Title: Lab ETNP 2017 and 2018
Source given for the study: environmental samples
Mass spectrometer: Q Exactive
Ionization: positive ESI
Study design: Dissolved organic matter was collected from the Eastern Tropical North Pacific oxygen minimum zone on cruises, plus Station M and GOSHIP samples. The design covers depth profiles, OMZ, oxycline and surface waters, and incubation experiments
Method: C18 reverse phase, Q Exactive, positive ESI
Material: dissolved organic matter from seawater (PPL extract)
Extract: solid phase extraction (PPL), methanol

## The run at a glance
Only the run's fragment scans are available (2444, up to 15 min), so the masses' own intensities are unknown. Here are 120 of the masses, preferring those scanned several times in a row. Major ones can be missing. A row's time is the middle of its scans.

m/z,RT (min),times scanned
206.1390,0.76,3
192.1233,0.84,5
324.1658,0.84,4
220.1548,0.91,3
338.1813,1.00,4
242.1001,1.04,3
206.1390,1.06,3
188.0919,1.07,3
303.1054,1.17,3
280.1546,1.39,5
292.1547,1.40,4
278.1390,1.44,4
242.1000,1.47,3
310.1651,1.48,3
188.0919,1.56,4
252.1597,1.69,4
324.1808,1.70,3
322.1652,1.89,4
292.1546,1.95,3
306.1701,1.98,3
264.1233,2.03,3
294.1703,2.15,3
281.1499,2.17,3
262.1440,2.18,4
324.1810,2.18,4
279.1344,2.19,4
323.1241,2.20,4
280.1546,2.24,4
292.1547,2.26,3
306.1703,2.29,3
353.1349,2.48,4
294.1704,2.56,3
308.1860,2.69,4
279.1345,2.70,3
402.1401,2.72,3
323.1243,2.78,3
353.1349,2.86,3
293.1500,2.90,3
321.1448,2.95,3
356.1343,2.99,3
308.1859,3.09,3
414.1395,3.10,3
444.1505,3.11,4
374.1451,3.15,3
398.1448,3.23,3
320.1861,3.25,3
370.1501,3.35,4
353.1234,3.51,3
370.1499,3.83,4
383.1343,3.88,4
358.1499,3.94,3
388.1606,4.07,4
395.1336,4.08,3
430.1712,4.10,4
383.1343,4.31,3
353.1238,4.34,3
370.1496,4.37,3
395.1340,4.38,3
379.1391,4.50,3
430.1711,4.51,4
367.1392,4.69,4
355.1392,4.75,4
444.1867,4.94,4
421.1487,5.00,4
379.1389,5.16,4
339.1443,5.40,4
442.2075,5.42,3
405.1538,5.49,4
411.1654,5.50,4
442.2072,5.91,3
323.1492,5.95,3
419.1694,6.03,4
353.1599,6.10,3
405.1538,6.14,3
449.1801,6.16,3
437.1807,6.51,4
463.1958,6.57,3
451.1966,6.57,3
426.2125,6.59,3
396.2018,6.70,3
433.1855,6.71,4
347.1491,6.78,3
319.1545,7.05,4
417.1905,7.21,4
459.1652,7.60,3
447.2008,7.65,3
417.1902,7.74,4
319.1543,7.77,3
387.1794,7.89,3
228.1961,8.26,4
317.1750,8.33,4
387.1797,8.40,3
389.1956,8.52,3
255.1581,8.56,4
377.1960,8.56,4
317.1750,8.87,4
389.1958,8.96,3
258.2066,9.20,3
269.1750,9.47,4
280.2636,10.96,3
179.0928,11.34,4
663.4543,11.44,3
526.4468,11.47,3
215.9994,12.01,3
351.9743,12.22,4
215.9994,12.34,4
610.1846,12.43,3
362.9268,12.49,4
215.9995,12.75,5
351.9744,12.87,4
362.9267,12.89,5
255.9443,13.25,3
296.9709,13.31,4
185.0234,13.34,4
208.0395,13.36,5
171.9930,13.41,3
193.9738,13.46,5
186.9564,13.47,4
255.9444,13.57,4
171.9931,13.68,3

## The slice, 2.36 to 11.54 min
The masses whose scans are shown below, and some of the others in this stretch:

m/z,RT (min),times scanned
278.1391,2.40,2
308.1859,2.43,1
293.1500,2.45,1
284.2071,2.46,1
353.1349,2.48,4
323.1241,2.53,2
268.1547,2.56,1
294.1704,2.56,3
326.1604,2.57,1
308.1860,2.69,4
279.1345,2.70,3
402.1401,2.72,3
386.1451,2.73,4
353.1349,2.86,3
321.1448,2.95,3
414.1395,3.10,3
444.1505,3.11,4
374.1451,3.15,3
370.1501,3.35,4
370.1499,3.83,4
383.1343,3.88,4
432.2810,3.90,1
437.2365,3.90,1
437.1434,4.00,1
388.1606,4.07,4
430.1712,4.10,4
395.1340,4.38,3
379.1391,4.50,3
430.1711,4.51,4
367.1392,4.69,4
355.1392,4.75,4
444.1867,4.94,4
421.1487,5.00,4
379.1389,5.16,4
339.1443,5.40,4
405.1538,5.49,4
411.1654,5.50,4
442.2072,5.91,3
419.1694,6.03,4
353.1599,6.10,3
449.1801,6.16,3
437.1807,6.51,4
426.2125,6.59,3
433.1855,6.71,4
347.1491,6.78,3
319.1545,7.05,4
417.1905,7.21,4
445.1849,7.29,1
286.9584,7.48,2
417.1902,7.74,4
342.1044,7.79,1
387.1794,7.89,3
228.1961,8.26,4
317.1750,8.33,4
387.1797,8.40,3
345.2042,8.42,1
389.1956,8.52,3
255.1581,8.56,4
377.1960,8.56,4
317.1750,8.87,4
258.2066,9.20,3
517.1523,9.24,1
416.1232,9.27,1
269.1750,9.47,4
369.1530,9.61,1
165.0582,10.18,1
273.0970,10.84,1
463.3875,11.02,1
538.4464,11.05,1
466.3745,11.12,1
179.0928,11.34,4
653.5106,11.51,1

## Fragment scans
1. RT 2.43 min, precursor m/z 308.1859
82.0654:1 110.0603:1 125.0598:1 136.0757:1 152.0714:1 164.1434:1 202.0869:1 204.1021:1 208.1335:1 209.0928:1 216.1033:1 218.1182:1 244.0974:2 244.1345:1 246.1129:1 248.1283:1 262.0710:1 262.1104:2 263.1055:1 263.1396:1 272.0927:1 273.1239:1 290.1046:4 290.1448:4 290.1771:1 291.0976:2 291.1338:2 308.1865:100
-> Best ion formula, uncertain: C17H26NO4+. This scan alone may not settle the call.

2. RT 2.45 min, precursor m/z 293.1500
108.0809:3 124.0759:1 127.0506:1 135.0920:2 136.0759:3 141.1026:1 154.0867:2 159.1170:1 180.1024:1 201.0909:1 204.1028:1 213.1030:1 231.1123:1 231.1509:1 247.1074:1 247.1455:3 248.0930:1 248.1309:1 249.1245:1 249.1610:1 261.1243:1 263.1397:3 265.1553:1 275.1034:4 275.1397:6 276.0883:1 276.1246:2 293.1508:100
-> Ion formula C15H21N2O4+; adduct and structure open. This scan alone may not settle the call. (p = 0.91).
Chance of each structure for C15H20N2O4 [M+H]+: Epiderstatin, CC1CC(C)C(O)=NC1=CC(=O)CC1CC(=O)N=C(O)C1: 12% | CC12C(=O)N3CCCN4C(=O)C1(C)C1(C)C4(O)OC3C21C: 3% | something else: 85%
Peaks: 108.0809 = C7H10N+ | 124.0759 = C7H10NO+ | 127.0506 = C5H7N2O2+ | 135.0920 = C8H11N2+ | 136.0759 = C8H10NO+ | 141.1026 = C7H13N2O+ | 154.0867 = C8H12NO2+ | 159.1170 = C12H15+ | 180.1024 = C10H14NO2+ | 201.0909 = C13H13O2+ (C2H8N2O2 lost) | 204.1028 = C12H14NO2+ (C3H7NO2 lost) | 213.1030 = C13H13N2O+ | 231.1123 = C13H15N2O2+ (C2H6O2 lost) | 247.1074 = C13H15N2O3+ (C2H6O lost) | 248.0930 = C13H14NO4+ (C2H7N lost) | 249.1245 = C13H17N2O3+ (C2H4O lost) | 249.1610 = C14H21N2O2+ (CO2 lost) | 261.1243 = C14H17N2O3+ (CH4O lost) | 263.1397 = C14H19N2O3+ (CH2O lost) | 265.1553 = C14H21N2O3+ (CO lost) | 275.1397 = C15H19N2O3+ (H2O lost) | 293.1508 = C15H21N2O4+ precursor

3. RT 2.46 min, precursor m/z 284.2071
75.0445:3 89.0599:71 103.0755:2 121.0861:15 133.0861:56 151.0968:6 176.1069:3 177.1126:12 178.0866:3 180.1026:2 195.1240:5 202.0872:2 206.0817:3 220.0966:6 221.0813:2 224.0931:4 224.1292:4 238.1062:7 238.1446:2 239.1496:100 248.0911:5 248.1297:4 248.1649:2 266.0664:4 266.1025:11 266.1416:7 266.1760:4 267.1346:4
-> [M+NH4]+ of C12H26O6; best candidate, uncertain: 3,6,9,12,15-Pentaoxaheptadecan-1-ol, CCOCCOCCOCCOCCOCCO. (p = 0.52). Likely class: Organooxygen compounds.
Chance of each structure for C12H26O6 [M+NH4]+: 3,6,9,12,15-Pentaoxaheptadecan-1-ol, CCOCCOCCOCCOCCOCCO: 52% | something else: 48%
Peaks: 89.0599 = C4H9O2+ | 121.0861 = C5H13O3+ | 133.0861 = C6H13O3+ | 151.0968 = C6H15O4+ | 239.1496 = C10H23O6+ (C2H7N lost)

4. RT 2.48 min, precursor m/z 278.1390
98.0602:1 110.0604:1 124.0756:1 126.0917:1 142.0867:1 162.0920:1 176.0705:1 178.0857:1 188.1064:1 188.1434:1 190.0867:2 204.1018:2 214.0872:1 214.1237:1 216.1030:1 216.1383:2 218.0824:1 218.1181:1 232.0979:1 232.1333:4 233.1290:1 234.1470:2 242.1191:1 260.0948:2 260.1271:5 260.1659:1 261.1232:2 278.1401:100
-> Ion formula C15H20NO4+; adduct and structure open. (p = 1.00).
Peaks: 98.0602 = C5H8NO+ | 110.0604 = C6H8NO+ | 124.0756 = C7H10NO+ | 126.0917 = C7H12NO+ | 142.0867 = C7H12NO2+ | 162.0920 = C10H12NO+ | 176.0705 = C10H10NO2+ | 178.0857 = C10H12NO2+ | 188.1064 = C12H14NO+ (C3H6O3 lost) | 188.1434 = C13H18N+ (C2H2O4 lost) | 190.0867 = C11H12NO2+ (C4H8O2 lost) | 204.1018 = C12H14NO2+ (C3H6O2 lost) | 214.0872 = C13H12NO2+ | 214.1237 = C14H16NO+ (CH2O2 + H2O lost) | 216.1030 = C13H14NO2+ (C2H6O2 lost) | 216.1383 = C14H18NO+ (CH2O3 lost) | 218.0824 = C12H12NO3+ (C3H8O lost) | 218.1181 = C13H16NO2+ (C2H4O2 lost) | 232.0979 = C13H14NO3+ (C2H6O lost) | 232.1333 = C14H18NO2+ (CH2O2 lost) | 278.1401 = C15H20NO4+ precursor

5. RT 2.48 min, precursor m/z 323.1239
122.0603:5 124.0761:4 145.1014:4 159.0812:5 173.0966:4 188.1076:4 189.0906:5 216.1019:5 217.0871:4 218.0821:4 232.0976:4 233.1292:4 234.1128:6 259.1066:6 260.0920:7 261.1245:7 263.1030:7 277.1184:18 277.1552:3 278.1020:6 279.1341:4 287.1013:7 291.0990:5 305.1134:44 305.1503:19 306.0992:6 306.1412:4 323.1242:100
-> Best ion formula, uncertain: C15H19N2O6+. (p = 0.82).
Peaks: 122.0603 = C7H8NO+ | 124.0761 = C7H10NO+ | 145.1014 = C11H13+ | 159.0812 = C11H11O+ | 173.0966 = C12H13O+ | 188.1076 = C12H14NO+ | 189.0906 = C12H13O2+ | 216.1019 = C13H14NO2+ | 217.0871 = C13H13O3+ | 218.0821 = C12H12NO3+ | 232.0976 = C13H14NO3+ (C2H5NO3 lost) | 233.1292 = C13H17N2O2+ (C2H2O4 lost) | 234.1128 = C13H16NO3+ (C2H3NO3 lost) | 260.0920 = C14H14NO4+ (CH5NO2 lost) | 261.1245 = C14H17N2O3+ (CH2O3 lost) | 263.1030 = C13H15N2O4+ (C2H4O2 lost) | 277.1184 = C14H17N2O4+ (CH2O2 lost) | 278.1020 = C14H16NO5+ (CH3NO lost) | 279.1341 = C14H19N2O4+ (CO2 lost) | 291.0990 = C14H15N2O5+ (CH4O lost) | 305.1134 = C15H17N2O5+ (H2O lost) | 323.1242 = C15H19N2O6+ precursor

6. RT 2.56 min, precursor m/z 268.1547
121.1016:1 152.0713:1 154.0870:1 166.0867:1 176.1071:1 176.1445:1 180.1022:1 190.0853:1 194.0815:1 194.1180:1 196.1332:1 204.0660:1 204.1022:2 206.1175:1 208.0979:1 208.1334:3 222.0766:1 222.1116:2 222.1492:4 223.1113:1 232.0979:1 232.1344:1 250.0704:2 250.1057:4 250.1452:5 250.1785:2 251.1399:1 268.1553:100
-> Best ion formula, uncertain: C14H22NO4+. (p = 0.52).
Peaks: 121.1016 = C9H13+ | 152.0713 = C8H10NO2+ | 154.0870 = C8H12NO2+ | 166.0867 = C9H12NO2+ | 176.1071 = C11H14NO+ (C3H8O3 lost) | 176.1445 = C12H18N+ (C2H4O4 lost) | 180.1022 = C10H14NO2+ (C4H8O2 lost) | 194.0815 = C10H12NO3+ (C4H10O lost) | 194.1180 = C11H16NO2+ (C3H6O2 lost) | 196.1332 = C11H18NO2+ (C3H4O2 lost) | 204.1022 = C12H14NO2+ | 206.1175 = C12H16NO2+ (C2H6O2 lost) | 208.0979 = C11H14NO3+ (C3H8O lost) | 208.1334 = C12H18NO2+ (C2H4O2 lost) | 222.1492 = C13H20NO2+ (CH2O2 lost) | 232.1344 = C14H18NO2+ (2 H2O lost) | 268.1553 = C14H22NO4+ precursor

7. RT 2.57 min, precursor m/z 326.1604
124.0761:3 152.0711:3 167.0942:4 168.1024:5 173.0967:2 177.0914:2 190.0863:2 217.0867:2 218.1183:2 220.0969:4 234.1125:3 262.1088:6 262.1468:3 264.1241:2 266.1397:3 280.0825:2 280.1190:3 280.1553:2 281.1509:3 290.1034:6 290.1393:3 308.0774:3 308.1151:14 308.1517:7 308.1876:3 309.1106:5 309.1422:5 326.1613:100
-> Best ion formula, uncertain: C16H24NO6+. (p = 0.56).
Peaks: 124.0761 = C7H10NO+ | 152.0711 = C8H10NO2+ | 167.0942 = C9H13NO2+• | 168.1024 = C9H14NO2+ | 173.0967 = C12H13O+ | 177.0914 = C11H13O2+ | 190.0863 = C11H12NO2+ | 217.0867 = C13H13O3+ | 218.1183 = C13H16NO2+ | 220.0969 = C12H14NO3+ | 234.1125 = C13H16NO3+ (C3H8O3 lost) | 264.1241 = C14H18NO4+ (C2H6O2 lost) | 266.1397 = C14H20NO4+ (C2H4O2 lost) | 280.1190 = C14H18NO5+ (C2H6O lost) | 280.1553 = C15H22NO4+ (CH2O2 lost) | 290.1393 = C16H20NO4+ (2 H2O lost) | 326.1613 = C16H24NO6+ precursor

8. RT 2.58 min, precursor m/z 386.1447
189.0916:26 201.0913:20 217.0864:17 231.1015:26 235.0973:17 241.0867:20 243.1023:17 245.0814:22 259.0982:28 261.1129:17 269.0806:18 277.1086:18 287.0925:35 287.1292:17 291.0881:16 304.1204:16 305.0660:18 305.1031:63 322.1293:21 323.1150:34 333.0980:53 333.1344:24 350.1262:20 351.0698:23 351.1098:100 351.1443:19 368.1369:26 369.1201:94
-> Ion formula C17H24NO9+; adduct and structure open.

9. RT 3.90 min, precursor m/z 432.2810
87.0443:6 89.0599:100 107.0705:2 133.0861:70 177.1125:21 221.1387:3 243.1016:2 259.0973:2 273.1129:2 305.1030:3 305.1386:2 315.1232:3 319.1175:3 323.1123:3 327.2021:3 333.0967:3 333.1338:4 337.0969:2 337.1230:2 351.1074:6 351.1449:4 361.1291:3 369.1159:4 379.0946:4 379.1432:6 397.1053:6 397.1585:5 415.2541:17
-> Likely Nonaethylene glycol, OCCOCCOCCOCCOCCOCCOCCOCCOCCO (C18H38O10, [M+NH4]+). (p = 0.85). Likely class: Organooxygen compounds.
Chance of each structure for C18H38O10 [M+NH4]+: Nonaethylene glycol, OCCOCCOCCOCCOCCOCCOCCOCCOCCO: 85% | something else: 15%
Peaks: 87.0443 = C4H7O2+ | 89.0599 = C4H9O2+ (*CCOCCO) | 133.0861 = C6H13O3+ (*CCOCCOCCO) | 177.1125 = C8H17O4+ (*CCOCCOCCOCCO) | 415.2541 = C18H39O10+ (NH3 lost)

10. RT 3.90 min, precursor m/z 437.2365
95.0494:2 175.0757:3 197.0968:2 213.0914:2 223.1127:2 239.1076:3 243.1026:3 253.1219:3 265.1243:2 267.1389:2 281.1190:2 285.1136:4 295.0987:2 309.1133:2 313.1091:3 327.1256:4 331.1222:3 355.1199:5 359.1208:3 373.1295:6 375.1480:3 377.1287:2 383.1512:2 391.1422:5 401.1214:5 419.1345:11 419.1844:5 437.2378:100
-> Elutes with scan 9, and together they fit one molecule, C18H38O10, as [M+NH4]+ there and [M+Na]+ here. The ion is then C18H38NaO10+.

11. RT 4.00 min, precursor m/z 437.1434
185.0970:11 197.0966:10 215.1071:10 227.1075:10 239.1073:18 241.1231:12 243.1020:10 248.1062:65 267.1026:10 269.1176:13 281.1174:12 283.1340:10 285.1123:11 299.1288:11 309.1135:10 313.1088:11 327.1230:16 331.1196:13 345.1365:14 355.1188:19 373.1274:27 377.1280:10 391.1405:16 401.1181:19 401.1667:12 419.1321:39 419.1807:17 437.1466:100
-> Probably not a sample metabolite as such: calcium adduct ion, CaC15H29N2O10+. (p = 0.58)

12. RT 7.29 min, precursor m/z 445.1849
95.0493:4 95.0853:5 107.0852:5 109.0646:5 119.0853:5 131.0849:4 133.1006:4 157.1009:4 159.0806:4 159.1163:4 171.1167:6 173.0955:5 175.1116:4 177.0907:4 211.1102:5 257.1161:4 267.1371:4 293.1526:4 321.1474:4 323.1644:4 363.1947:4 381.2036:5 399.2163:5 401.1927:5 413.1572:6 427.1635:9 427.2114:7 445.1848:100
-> Best ion formula, uncertain: C22H30NaO8+. Another ion of the same compound would help confirm this. (p = 0.74).
Peaks: 95.0493 = C6H7O+ | 95.0853 = C7H11+ | 107.0852 = C8H11+ | 109.0646 = C7H9O+ | 119.0853 = C9H11+ | 131.0849 = C10H11+ | 133.1006 = C10H13+ | 157.1009 = C12H13+ | 159.0806 = C11H11O+ | 159.1163 = C12H15+ | 171.1167 = C13H15+ | 173.0955 = C12H13O+ | 175.1116 = C12H15O+ | 177.0907 = C11H13O2+ | 211.1102 = C13H16NaO+ | 257.1161 = C14H18NaO3+ | 293.1526 = C18H22NaO2+ | 321.1474 = C19H22NaO3+ | 323.1644 = C21H23O3+ | 413.1572 = C21H26NaO7+ (CH4O lost) | 445.1848 = C22H30NaO8+ precursor

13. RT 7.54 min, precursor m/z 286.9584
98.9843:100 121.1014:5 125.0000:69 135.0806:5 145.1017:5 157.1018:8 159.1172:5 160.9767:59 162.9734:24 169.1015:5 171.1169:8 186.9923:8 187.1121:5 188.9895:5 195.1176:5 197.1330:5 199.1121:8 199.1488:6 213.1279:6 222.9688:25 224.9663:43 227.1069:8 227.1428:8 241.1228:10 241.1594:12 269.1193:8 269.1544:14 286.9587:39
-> Unassigned.

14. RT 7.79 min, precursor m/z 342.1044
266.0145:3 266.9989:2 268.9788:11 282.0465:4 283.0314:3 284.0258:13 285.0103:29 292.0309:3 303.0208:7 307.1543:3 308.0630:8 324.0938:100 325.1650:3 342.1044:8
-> Candidate ion formulas, none certain: C21H13FN3O+ 0.53; C12H24NO6S2+ 0.13. If right, neutral C21H12FN3O, [M+H]+. Mass differences fit H2O to 324.0938.

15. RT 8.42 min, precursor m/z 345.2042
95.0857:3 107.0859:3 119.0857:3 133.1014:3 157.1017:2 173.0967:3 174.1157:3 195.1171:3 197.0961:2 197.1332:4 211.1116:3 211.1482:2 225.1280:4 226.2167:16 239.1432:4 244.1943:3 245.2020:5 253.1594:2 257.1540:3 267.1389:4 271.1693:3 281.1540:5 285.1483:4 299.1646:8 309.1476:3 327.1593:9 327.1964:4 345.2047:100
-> By mass alone: 133.1014 C10H13+, 119.0857 C9H11+, 107.0859 C8H11+, 95.0857 C7H11+.

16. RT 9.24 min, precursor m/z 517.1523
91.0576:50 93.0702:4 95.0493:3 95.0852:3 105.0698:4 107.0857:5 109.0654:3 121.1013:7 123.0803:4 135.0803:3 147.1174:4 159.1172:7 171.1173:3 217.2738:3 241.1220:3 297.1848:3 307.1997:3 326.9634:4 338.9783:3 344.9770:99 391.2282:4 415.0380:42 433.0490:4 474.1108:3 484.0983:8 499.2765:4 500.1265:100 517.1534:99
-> Mass differences fit NH3 to 500.1265. By mass alone: 159.1172 C12H15+, 121.1013 C9H13+, 107.0857 C8H11+.

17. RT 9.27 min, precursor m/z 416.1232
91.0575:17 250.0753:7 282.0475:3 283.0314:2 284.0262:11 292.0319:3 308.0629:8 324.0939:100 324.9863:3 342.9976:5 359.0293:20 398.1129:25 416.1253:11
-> Candidate ion formulas, none certain: C18H27ClN3O2S2+ 0.09. Mass differences fit H2O to 398.1129.

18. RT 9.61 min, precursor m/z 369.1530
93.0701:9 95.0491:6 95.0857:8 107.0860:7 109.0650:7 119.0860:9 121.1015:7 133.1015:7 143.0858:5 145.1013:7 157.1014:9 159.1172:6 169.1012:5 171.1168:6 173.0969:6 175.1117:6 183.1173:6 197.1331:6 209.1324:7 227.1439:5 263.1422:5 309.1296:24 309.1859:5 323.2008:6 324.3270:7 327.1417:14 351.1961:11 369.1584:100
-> Mass differences fit C2H2O to 327.1417. By mass alone: 171.1168 C13H15+, 169.1012 C13H13+, 159.1172 C12H15+, 157.1014 C12H13+, 145.1013 C11H13+, 143.0858 C11H11+, 133.1015 C10H13+, 121.1015 C9H13+, 119.0860 C9H11+, 109.0650 C7H9O+, 107.0860 C8H11+, 95.0857 C7H11+, 95.0491 C6H7O+, 93.0701 C7H9+.

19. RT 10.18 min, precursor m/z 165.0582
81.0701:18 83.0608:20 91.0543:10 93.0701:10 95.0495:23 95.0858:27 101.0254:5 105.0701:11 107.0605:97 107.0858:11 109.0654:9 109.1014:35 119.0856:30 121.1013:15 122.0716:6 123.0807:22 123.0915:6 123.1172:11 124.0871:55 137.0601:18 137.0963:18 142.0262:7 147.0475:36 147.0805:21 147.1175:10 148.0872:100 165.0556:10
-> Best ion formula, uncertain: C6H13O3S+. Much of the strong signal is not assigned to this ion.

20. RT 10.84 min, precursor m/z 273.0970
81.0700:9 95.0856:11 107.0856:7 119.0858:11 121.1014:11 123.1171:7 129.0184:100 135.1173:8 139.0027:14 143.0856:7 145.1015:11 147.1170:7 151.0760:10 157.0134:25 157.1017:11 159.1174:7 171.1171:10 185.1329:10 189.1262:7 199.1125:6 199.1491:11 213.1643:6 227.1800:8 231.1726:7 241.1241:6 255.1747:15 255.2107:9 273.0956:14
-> Best ion formula, uncertain: C12H17O7+. (p = 0.75).
Peaks: 81.0700 = C6H9+ | 95.0856 = C7H11+ | 107.0856 = C8H11+ | 119.0858 = C9H11+ | 121.1014 = C9H13+ | 123.1171 = C9H15+ | 129.0184 = C5H5O4+ | 143.0856 = C11H11+ | 151.0760 = C9H11O2+ | 157.0134 = C6H5O5+ | 273.0956 = C12H17O7+ precursor

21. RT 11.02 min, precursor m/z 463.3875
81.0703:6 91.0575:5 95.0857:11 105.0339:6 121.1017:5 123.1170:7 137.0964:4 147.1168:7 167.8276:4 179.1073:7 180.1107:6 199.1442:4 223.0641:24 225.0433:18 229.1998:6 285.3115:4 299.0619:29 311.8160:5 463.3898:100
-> By mass alone: 147.1168 C11H15+, 137.0964 C9H13O+, 123.1170 C9H15+, 121.1017 C9H13+, 95.0857 C7H11+, 81.0703 C6H9+.

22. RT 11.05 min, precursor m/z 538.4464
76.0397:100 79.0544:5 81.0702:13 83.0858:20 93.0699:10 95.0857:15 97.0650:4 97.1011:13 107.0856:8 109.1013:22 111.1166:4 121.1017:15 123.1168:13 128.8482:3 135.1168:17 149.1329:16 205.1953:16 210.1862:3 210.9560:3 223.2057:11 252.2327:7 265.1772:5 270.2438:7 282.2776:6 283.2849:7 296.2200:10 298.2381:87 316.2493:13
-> C32H60NO5+; most likely C32H59NO5 as [M+H]+. No structure assigned. (p = 0.97). Likely class: Carboxylic acids and derivatives.
Chance of each structure for C32H59NO5 [M+H]+: CCCCCC=CCCCCCCCC(=O)OC(CCCCCCC)CCCCCCC(=O)NCC(=O)O: 16% | CC(C)CCCCCCCC=CCCC(=O)OC(CCCCCCCCCC(C)C)CC(=O)NCC(=O)O (in silico): 5% | something else: 79%
Peaks: 76.0397 = C2H6NO2+ | 79.0544 = C6H7+ | 81.0702 = C6H9+ | 83.0858 = C6H11+ | 93.0699 = C7H9+ | 95.0857 = C7H11+ | 97.0650 = C6H9O+ | 97.1011 = C7H13+ | 107.0856 = C8H11+ | 109.1013 = C8H13+ | 111.1166 = C8H15+ | 121.1017 = C9H13+ | 123.1168 = C9H15+ | 135.1168 = C10H15+ | 149.1329 = C11H17+ | 205.1953 = C15H25+ | 223.2057 = C15H27O+ | 252.2327 = C16H30NO+ | 270.2438 = C16H32NO2+ | 298.2381 = C17H32NO3+ | 316.2493 = C17H34NO4+

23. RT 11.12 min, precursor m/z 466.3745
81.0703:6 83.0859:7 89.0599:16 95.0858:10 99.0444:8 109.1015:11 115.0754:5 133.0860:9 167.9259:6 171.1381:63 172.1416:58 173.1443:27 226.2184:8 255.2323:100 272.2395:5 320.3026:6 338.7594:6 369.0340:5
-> C24H52NO7+; most likely C24H48O7 as [M+NH4]+. No structure assigned. (p = 0.88). Likely class: Carboxylic acids and derivatives. This scan alone may not settle the call.
Peaks: 81.0703 = C6H9+ | 83.0859 = C6H11+ | 95.0858 = C7H11+ | 99.0444 = C5H7O2+ | 109.1015 = C8H13+ | 115.0754 = C6H11O2+ | 171.1381 = C10H19O2+ | 255.2323 = C16H31O2+

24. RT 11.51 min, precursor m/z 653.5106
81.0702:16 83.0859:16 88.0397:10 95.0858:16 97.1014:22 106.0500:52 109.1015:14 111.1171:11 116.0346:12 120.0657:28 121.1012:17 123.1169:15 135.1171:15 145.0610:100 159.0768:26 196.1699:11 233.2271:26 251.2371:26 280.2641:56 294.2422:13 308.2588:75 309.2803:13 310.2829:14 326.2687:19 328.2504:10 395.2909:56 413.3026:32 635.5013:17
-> [M+H]+ of C37H68N2O7; a weak lead is CCCCCC=CCCCCCCCC(=O)OC(CCCCCCCC)CCCCCCCC(=O)NCC(=O)NC(CO)C(=O)O or something close to it. (p = 0.52). Likely class: Carboxylic acids and derivatives.
Peaks: 81.0702 = C6H9+ | 83.0859 = C6H11+ | 88.0397 = C3H6NO2+ | 95.0858 = C7H11+ | 97.1014 = C7H13+ | 106.0500 = C3H8NO3+ | 109.1015 = C8H13+ | 111.1171 = C8H15+ | 116.0346 = C4H6NO3+ | 120.0657 = C4H10NO3+ | 121.1012 = C9H13+ | 123.1169 = C9H15+ | 135.1171 = C10H15+ | 145.0610 = C5H9N2O3+ | 159.0768 = C6H11N2O3+ | 196.1699 = C12H22NO+ | 233.2271 = C17H29+ | 251.2371 = C17H31O+ | 280.2641 = C18H34NO+ | 294.2422 = C18H32NO2+ | 308.2588 = C19H34NO2+ | 326.2687 = C19H36NO3+ | 395.2909 = C22H39N2O4+ | 413.3026 = C22H41N2O5+ | 635.5013 = C37H67N2O6+ (H2O lost)

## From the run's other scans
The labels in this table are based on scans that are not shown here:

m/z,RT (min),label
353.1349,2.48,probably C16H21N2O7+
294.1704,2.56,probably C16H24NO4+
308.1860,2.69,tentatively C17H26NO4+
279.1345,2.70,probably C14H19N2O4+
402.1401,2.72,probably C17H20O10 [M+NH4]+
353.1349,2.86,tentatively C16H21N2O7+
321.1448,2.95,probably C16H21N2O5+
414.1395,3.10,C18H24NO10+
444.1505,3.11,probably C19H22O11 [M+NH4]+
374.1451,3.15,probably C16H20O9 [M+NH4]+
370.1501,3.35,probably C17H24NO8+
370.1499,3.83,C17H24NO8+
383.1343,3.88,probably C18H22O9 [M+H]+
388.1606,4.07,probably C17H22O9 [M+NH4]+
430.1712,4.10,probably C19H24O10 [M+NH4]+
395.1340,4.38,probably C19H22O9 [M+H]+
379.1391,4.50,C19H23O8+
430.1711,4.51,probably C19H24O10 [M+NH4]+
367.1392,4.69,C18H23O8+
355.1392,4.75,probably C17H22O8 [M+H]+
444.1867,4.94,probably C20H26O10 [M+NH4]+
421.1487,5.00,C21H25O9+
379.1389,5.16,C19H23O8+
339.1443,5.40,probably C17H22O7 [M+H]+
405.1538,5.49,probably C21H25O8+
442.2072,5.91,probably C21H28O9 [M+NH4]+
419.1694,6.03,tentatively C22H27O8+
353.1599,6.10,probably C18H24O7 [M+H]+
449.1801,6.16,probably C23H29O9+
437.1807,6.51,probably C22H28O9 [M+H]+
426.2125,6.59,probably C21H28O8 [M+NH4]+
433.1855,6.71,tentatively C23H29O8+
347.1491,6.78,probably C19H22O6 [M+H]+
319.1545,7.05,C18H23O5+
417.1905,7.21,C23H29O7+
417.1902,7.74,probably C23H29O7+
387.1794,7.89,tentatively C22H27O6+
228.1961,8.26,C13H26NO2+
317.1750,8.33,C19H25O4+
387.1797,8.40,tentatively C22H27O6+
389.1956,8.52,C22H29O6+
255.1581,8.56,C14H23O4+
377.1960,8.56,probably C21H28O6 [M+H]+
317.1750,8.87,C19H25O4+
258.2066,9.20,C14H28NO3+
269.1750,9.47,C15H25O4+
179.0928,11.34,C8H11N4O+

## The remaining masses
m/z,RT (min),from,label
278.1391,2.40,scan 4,C15H20NO4+
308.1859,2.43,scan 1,tentatively C17H26NO4+
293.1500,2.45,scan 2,probably C15H21N2O4+
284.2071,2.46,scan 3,"tentatively 3,6,9,12,15-Pentaoxaheptadecan-1-ol, C12H26O6 [M+NH4]+, usually a lab contaminant"
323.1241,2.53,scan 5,tentatively C15H19N2O6+
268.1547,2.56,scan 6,tentatively C14H22NO4+
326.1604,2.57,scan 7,tentatively C16H24NO6+
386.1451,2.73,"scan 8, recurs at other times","probably C17H24NO9+ (perhaps background, or a peak's tail)"
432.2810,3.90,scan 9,"likely Nonaethylene glycol, C18H38O10 [M+NH4]+, usually a lab contaminant"
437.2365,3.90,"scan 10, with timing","probably [M+Na]+ of the molecule that gives 432.2810 (likely Nonaethylene glycol), usually a lab contaminant"
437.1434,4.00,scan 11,probably a calcium adduct ion
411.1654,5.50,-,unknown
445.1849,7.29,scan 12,tentatively C22H30NaO8+
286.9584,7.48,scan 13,unknown
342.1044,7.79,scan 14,unknown
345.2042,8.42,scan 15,unknown
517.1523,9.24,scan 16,unknown
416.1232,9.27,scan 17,unknown
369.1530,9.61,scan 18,unknown
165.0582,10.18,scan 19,tentatively C6H13O3S+ (the spectrum may be mixed)
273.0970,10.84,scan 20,tentatively C12H17O7+
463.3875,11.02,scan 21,unknown
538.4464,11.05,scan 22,probably C32H59NO5 [M+H]+
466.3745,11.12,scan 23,probably C24H48O7 [M+NH4]+
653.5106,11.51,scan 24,"tentatively CCCCCC=CCCCCCCCC(=O)OC(CCCCCCCC)CCCCCCCC(=O)NCC(=O)NC(CO)C(=O)O or an isomer, C37H68N2O7 [M+H]+"

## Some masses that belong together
- At 3.90 min, 2 masses probably come from one molecule, likely Nonaethylene glycol (C18H38O10), usually a lab contaminant: 432.2810 [M+NH4]+ and 437.2365 [M+Na]+.